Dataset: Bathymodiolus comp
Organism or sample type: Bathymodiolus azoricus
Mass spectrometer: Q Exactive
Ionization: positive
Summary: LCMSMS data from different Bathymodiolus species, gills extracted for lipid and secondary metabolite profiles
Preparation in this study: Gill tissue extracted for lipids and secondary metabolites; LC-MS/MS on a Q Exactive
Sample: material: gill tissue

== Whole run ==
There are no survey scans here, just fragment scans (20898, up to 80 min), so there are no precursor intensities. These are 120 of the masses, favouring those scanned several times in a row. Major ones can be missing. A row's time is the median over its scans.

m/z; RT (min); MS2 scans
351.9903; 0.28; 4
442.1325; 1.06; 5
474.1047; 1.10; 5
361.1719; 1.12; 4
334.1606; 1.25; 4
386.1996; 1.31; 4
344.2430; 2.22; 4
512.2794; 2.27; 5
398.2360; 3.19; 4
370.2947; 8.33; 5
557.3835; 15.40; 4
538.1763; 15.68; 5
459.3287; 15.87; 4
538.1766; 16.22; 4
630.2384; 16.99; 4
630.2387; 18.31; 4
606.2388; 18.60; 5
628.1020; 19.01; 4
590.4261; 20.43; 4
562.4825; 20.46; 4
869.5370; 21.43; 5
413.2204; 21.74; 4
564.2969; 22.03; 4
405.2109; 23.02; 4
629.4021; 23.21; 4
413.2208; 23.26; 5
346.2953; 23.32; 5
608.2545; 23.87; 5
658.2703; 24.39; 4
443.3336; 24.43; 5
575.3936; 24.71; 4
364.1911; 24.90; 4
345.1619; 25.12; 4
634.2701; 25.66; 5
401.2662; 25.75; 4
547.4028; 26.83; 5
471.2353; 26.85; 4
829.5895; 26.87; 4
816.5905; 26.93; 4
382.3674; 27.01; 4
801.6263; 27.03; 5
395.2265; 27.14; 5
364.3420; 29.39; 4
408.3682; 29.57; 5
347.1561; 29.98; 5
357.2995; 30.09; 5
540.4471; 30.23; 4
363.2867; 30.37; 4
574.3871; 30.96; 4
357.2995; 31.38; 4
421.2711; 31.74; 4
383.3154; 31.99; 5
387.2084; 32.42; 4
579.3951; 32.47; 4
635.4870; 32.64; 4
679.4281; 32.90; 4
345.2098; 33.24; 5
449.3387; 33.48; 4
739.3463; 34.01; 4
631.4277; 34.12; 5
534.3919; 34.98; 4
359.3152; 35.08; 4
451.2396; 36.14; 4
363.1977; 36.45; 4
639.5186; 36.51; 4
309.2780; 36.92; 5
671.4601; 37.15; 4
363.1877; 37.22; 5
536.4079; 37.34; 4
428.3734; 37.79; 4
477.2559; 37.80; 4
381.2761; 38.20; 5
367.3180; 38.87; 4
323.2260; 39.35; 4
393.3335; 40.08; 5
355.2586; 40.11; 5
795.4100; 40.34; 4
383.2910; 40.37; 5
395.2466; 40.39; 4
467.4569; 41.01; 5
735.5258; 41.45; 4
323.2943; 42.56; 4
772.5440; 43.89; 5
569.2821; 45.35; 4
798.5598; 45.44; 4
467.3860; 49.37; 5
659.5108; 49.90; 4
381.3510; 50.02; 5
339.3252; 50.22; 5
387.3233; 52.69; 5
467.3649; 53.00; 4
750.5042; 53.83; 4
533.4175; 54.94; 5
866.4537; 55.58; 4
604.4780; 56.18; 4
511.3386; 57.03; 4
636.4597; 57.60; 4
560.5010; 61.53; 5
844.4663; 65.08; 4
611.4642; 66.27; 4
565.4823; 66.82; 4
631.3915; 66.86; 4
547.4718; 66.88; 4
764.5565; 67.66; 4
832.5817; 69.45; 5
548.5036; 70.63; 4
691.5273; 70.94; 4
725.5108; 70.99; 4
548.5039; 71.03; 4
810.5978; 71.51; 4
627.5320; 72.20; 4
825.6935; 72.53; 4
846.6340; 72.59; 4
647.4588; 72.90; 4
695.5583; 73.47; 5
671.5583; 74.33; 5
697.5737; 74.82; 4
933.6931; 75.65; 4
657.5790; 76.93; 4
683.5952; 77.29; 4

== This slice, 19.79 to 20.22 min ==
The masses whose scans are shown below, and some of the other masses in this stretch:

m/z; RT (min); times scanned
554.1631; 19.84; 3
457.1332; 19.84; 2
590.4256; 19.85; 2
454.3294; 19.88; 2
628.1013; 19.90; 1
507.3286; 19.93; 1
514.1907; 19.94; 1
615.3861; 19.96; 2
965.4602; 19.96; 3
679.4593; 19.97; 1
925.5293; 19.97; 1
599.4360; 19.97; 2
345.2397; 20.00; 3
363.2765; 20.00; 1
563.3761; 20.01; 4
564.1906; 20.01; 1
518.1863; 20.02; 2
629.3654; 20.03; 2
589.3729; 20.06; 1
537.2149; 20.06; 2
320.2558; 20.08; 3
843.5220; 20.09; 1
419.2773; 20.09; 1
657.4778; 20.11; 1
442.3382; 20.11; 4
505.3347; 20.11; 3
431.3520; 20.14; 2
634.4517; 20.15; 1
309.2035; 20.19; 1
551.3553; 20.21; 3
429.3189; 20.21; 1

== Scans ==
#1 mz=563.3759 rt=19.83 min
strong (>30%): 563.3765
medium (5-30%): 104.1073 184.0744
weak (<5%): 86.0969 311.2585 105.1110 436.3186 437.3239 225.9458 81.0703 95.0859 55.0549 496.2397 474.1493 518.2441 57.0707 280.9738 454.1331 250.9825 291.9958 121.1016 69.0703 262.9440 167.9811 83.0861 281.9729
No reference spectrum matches. No formula scored well. Fragments with one fitting formula: 104.1073 C5H14NO+, 95.0859 C7H11+, 86.0969 C5H12N+, 81.0703 C6H9+. Possible markers: 104.1073 (choline).

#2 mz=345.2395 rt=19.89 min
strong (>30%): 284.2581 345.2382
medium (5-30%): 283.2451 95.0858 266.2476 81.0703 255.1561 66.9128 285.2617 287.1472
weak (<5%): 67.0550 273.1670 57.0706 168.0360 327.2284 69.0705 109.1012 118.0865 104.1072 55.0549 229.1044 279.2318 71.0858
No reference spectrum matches. No formula scored well. Fragments with one fitting formula: 95.0858 C7H11+, 81.0703 C6H9+.

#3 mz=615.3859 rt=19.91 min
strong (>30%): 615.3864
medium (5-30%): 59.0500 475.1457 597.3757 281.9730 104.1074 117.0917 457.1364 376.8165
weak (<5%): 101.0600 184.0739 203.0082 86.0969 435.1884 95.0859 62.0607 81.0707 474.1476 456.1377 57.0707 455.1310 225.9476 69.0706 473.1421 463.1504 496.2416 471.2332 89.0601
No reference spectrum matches. No formula scored well. Precursor loses H2O to 597.3757. Fragments with one fitting formula: 117.0917 C6H13O2+, 104.1074 C5H14NO+, 101.0600 C5H9O2+, 95.0859 C7H11+, 89.0601 C4H9O2+, 86.0969 C5H12N+, 81.0707 C6H9+, 69.0706 C5H9+, 62.0607 C2H8NO+, 57.0707 C4H9+. Possible markers: 104.1074 (choline).

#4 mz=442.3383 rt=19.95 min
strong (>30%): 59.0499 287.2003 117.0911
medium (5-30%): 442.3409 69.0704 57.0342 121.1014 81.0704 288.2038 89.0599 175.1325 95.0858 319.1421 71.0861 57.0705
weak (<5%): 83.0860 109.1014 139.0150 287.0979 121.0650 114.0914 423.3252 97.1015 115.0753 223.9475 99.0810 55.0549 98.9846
Likely PPG (7), CC(O)COC(C)COC(C)COC(C)COC(C)COC(C)COC(C)CO or a close isomer (C21H44O8, [M+NH4]+). Confidence 0.85. Class: Organooxygen compounds.
Assigned peaks: 57.0342 C3H5O+ | 57.0705 C4H9+ | 59.0499 C3H7O+ | 69.0704 C5H9+ | 71.0861 C5H11+ | 81.0704 C6H9+ | 83.0860 C6H11+ | 89.0599 C4H9O2+ | 95.0858 C7H11+ | 109.1014 C8H13+ | 117.0911 C6H13O2+ | 121.0650 C8H9O+ | 121.1014 C9H13+ | 175.1325 C9H19O3+ | 442.3409 precursor
Chance of each structure for C21H44O8 [M+NH4]+: PPG (7), CC(O)COC(C)COC(C)COC(C)COC(C)COC(C)COC(C)CO, p=0.31 | CC(O)COCC(C)OCC(C)OCC(C)OCC(C)OCC(C)OCC(C)O, p=0.06 | not listed, p=0.63

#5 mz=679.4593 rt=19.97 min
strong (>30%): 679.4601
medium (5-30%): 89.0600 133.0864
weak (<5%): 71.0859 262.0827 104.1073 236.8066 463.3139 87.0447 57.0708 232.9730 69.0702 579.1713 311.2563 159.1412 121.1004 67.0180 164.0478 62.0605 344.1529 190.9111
[M+Na]+ of C33H68O12; best candidate, uncertain: PPG (11), CC(O)COC(C)COC(C)COC(C)COC(C)COC(C)COC(C)COC(C)COC(C)COC(C)COC(C)CO. Confidence 0.63. Class: Organooxygen compounds. This ion alone may not settle the call.
Assigned peaks: 57.0708 C4H9+ | 67.0180 C4H3O+ | 69.0702 C5H9+ | 71.0859 C5H11+ | 87.0447 C4H7O2+ | 89.0600 C4H9O2+ | 133.0864 C6H13O3+ | 164.0478 C9H8O3+• | 311.2563 C17H36NaO3+ | 679.4601 precursor

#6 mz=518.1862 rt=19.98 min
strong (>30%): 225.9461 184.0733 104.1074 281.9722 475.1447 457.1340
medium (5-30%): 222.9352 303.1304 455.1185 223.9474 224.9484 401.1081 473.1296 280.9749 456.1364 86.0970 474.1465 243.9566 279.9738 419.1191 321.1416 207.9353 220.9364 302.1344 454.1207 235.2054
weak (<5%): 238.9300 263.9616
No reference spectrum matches. No formula scored well. Precursor loses C2H7N to 473.1296. Fragments with one fitting formula: 104.1074 C5H14NO+, 86.0970 C5H12N+. Possible markers: 104.1074 (choline).

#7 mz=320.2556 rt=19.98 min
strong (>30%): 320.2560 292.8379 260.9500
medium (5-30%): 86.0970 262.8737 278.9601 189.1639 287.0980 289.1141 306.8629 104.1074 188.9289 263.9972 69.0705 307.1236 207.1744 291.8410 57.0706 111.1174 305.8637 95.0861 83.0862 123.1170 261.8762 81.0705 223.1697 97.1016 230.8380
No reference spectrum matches. No formula scored well. Fragments with one fitting formula: 123.1170 C9H15+, 111.1174 C8H15+, 104.1074 C5H14NO+, 97.1016 C7H13+, 95.0861 C7H11+, 86.0970 C5H12N+, 83.0862 C6H11+, 81.0705 C6H9+, 69.0705 C5H9+, 57.0706 C4H9+. Possible markers: 104.1074 (choline), 86.0970 (leucine or isoleucine immonium).

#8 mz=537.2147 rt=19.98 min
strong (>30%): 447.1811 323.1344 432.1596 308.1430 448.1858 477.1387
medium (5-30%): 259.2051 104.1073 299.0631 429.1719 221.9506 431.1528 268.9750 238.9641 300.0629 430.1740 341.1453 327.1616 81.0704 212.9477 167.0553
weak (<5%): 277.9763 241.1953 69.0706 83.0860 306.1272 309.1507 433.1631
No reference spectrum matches. No formula scored well. Fragments with one fitting formula: 104.1073 C5H14NO+, 81.0704 C6H9+. Possible markers: 104.1073 (choline).

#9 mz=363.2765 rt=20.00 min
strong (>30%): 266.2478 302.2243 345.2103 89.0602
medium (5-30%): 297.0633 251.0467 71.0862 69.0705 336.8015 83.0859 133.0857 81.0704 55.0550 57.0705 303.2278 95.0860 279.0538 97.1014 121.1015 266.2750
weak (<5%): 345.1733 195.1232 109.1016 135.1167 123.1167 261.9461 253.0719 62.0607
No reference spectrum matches. No formula scored well. Fragments with one fitting formula: 121.1015 C9H13+, 97.1014 C7H13+, 95.0860 C7H11+, 89.0602 C4H9O2+, 83.0859 C6H11+, 81.0704 C6H9+, 71.0862 C5H11+, 69.0705 C5H9+, 57.0705 C4H9+, 55.0550 C4H7+. Possible markers: 89.0602 (polyethylene glycol unit).

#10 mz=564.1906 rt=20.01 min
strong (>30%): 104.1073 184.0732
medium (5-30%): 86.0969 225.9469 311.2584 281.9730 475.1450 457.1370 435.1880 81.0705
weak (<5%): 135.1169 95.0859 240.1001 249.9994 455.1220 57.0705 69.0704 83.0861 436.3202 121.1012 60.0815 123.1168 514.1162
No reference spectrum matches. Formula candidates: C23H34NO15+, score 0.45. Fragments with one fitting formula: 104.1073 C5H14NO+, 86.0969 C5H12N+, 81.0705 C6H9+. Possible markers: 104.1073 (choline).

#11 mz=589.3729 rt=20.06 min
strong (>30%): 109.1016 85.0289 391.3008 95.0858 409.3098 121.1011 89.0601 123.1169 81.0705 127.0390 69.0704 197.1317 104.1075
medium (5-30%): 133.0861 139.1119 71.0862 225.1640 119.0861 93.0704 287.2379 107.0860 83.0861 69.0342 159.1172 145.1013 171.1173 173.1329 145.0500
Likely formula C34H52O8 ([M+H]+, ion C34H53O8+). Confidence 0.84.
Assigned peaks: 69.0342 C4H5O+ | 69.0704 C5H9+ | 71.0862 C5H11+ | 81.0705 C6H9+ | 83.0861 C6H11+ | 85.0289 C4H5O2+ | 93.0704 C7H9+ | 95.0858 C7H11+ | 107.0860 C8H11+ | 109.1016 C8H13+ | 119.0861 C9H11+ | 121.1011 C9H13+ | 123.1169 C9H15+ | 127.0390 C6H7O3+ | 139.1119 C9H15O+ | 145.0500 C6H9O4+ | 145.1013 C11H13+ | 159.1172 C12H15+ | 171.1173 C13H15+ | 173.1329 C13H17+ | 225.1640 C17H21+ | 287.2379 C20H31O+ | 391.3008 C28H39O+ | 409.3098 C28H41O2+

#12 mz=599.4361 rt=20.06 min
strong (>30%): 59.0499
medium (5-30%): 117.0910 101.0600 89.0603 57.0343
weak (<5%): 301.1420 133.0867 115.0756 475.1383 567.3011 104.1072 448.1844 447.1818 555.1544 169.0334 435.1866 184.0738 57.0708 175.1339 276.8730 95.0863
Tentatively CC(O)COC(C)COC(C)COC(C)COC(C)COCC(C)OCC(C)OCC(C)OCC(C)OCC(C)O or a related isomer (C30H62O11, [M+H]+). Confidence 0.52. Class: Organooxygen compounds.
Assigned peaks: 57.0343 C3H5O+ | 59.0499 C3H7O+ | 89.0603 C4H9O2+ | 101.0600 C5H9O2+ | 117.0910 C6H13O2+

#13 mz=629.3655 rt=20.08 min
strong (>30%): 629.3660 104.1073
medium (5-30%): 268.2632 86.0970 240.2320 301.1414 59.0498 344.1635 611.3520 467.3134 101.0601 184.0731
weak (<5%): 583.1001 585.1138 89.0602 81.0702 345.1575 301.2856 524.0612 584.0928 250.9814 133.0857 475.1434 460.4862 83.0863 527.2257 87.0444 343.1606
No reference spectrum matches. Formula candidates: C31H53N2O11+, score 0.32. Precursor loses C6H10O5 to 467.3134. Fragments with one fitting formula: 104.1073 C5H14NO+, 101.0601 C5H9O2+, 89.0602 C4H9O2+, 87.0444 C4H7O2+, 86.0970 C5H12N+, 83.0863 C6H11+, 81.0702 C6H9+, 59.0498 C3H7O+. Possible markers: 104.1073 (choline).

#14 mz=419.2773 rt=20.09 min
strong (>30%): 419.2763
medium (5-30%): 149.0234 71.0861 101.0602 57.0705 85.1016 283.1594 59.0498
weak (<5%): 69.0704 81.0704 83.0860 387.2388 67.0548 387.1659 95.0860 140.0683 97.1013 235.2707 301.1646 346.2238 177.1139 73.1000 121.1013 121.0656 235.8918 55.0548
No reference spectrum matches. Formula candidates: C25H39O5+, score 0.30. Fragments with one fitting formula: 121.1013 C9H13+, 121.0656 C8H9O+, 101.0602 C5H9O2+, 97.1013 C7H13+, 95.0860 C7H11+, 85.1016 C6H13+, 83.0860 C6H11+, 81.0704 C6H9+, 71.0861 C5H11+, 69.0704 C5H9+, 67.0548 C5H7+, 59.0498 C3H7O+, 57.0705 C4H9+, 55.0548 C4H7+.

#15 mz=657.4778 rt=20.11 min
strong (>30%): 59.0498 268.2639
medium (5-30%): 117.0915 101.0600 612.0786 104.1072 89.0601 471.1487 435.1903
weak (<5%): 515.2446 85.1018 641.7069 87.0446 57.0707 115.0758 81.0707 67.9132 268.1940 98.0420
[M+H]+ of C33H68O12; best candidate, uncertain: PPG (11), CC(O)COC(C)COC(C)COC(C)COC(C)COC(C)COC(C)COC(C)COC(C)COC(C)COC(C)CO. Confidence 0.66. Class: Organooxygen compounds.
Assigned peaks: 57.0707 C4H9+ | 59.0498 C3H7O+ | 85.1018 C6H13+ | 87.0446 C4H7O2+ | 89.0601 C4H9O2+ | 101.0600 C5H9O2+ | 115.0758 C6H11O2+ | 117.0915 C6H13O2+
Chance of each structure for C33H68O12 [M+H]+: PPG (11), CC(O)COC(C)COC(C)COC(C)COC(C)COC(C)COC(C)COC(C)COC(C)COC(C)COC(C)CO, p=0.66 | not listed, p=0.34

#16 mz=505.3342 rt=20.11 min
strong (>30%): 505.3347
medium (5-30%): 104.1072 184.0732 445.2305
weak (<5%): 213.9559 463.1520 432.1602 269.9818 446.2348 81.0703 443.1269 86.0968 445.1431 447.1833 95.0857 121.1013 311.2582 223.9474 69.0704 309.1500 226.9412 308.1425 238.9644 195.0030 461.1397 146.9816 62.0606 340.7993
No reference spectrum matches. No formula scored well. Fragments with one fitting formula: 121.1013 C9H13+, 104.1072 C5H14NO+, 95.0857 C7H11+, 86.0968 C5H12N+, 81.0703 C6H9+, 69.0704 C5H9+, 62.0606 C2H8NO+. Possible markers: 104.1072 (choline).

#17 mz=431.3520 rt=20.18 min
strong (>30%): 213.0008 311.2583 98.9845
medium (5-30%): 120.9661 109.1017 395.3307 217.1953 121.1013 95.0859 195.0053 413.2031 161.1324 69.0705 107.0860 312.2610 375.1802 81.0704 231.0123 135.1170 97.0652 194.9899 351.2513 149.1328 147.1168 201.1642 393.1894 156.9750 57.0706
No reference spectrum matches. No formula scored well. Fragments with one fitting formula: 161.1324 C12H17+, 149.1328 C11H17+, 147.1168 C11H15+, 135.1170 C10H15+, 121.1013 C9H13+, 109.1017 C8H13+, 107.0860 C8H11+, 97.0652 C6H9O+, 95.0859 C7H11+, 81.0704 C6H9+, 69.0705 C5H9+, 57.0706 C4H9+.

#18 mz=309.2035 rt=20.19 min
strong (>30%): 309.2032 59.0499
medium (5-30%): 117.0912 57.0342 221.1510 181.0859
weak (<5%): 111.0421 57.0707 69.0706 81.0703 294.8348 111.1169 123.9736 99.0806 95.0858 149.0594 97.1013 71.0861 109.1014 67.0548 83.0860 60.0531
[M+Na]+ of C16H30O4; best candidate, uncertain: 2,2,4-Trimethyl-1,3-pentadienol diisobutyrate, CC(C)C(=O)OCC(C)(C)C(OC(=O)C(C)C)C(C)C. Confidence 0.51.
Assigned peaks: 57.0342 C3H5O+ | 57.0707 C4H9+ | 59.0499 C3H7O+ | 69.0706 C5H9+ | 81.0703 C6H9+ | 111.0421 C4H8NaO2+ | 117.0912 C6H13O2+ | 221.1510 C12H22NaO2+ | 309.2032 precursor
Chance of each structure for C16H30O4 [M+Na]+: 2,2,4-Trimethyl-1,3-pentadienol diisobutyrate, CC(C)C(=O)OCC(C)(C)C(OC(=O)C(C)C)C(C)C, p=0.51 | not listed, p=0.49

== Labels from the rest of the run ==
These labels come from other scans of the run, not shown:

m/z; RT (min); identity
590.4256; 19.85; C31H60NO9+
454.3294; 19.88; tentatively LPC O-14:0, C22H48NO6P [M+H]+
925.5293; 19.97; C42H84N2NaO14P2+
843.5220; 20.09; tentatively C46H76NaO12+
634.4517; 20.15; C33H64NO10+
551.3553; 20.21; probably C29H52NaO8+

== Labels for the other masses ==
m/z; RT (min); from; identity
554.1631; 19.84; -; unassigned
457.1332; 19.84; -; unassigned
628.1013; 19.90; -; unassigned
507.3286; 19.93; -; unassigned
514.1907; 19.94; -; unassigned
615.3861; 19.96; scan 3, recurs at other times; unassigned (perhaps background, or a peak's tail)
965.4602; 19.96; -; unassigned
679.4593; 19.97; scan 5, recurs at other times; tentatively PPG (11), C33H68O12 [M+Na]+, usually a lab contaminant (perhaps background, or a peak's tail)
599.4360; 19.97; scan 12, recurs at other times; tentatively CC(O)COC(C)COC(C)COC(C)COC(C)COCC(C)OCC(C)OCC(C)OCC(C)OCC(C)O or an isomer, C30H62O11 [M+H]+, usually a lab contaminant (perhaps background, or a peak's tail)
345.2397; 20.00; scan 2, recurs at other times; unassigned (perhaps background, or a peak's tail)
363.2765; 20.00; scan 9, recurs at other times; unassigned (perhaps background, or a peak's tail)
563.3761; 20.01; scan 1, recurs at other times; unassigned (perhaps background, or a peak's tail)
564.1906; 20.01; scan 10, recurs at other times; unassigned (perhaps background, or a peak's tail)
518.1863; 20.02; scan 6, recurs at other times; unassigned (perhaps background, or a peak's tail)
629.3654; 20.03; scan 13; unassigned
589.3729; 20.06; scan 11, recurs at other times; probably C34H52O8 [M+H]+ (perhaps background, or a peak's tail)
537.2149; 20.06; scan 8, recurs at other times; unassigned (perhaps background, or a peak's tail)
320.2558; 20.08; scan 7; unassigned
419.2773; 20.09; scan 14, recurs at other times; unassigned (perhaps background, or a peak's tail)
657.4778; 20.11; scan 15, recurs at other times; tentatively PPG (11), C33H68O12 [M+H]+, usually a lab contaminant (perhaps background, or a peak's tail)
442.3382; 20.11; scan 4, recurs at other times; likely PPG (7) or an isomer, C21H44O8 [M+NH4]+, usually a lab contaminant (perhaps background, or a peak's tail)
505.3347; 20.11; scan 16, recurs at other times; unassigned (perhaps background, or a peak's tail)
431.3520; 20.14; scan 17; unassigned
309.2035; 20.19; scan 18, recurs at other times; tentatively 2,2,4-Trimethyl-1,3-pentadienol diisobutyrate, C16H30O4 [M+Na]+, usually a lab contaminant (perhaps background, or a peak's tail)
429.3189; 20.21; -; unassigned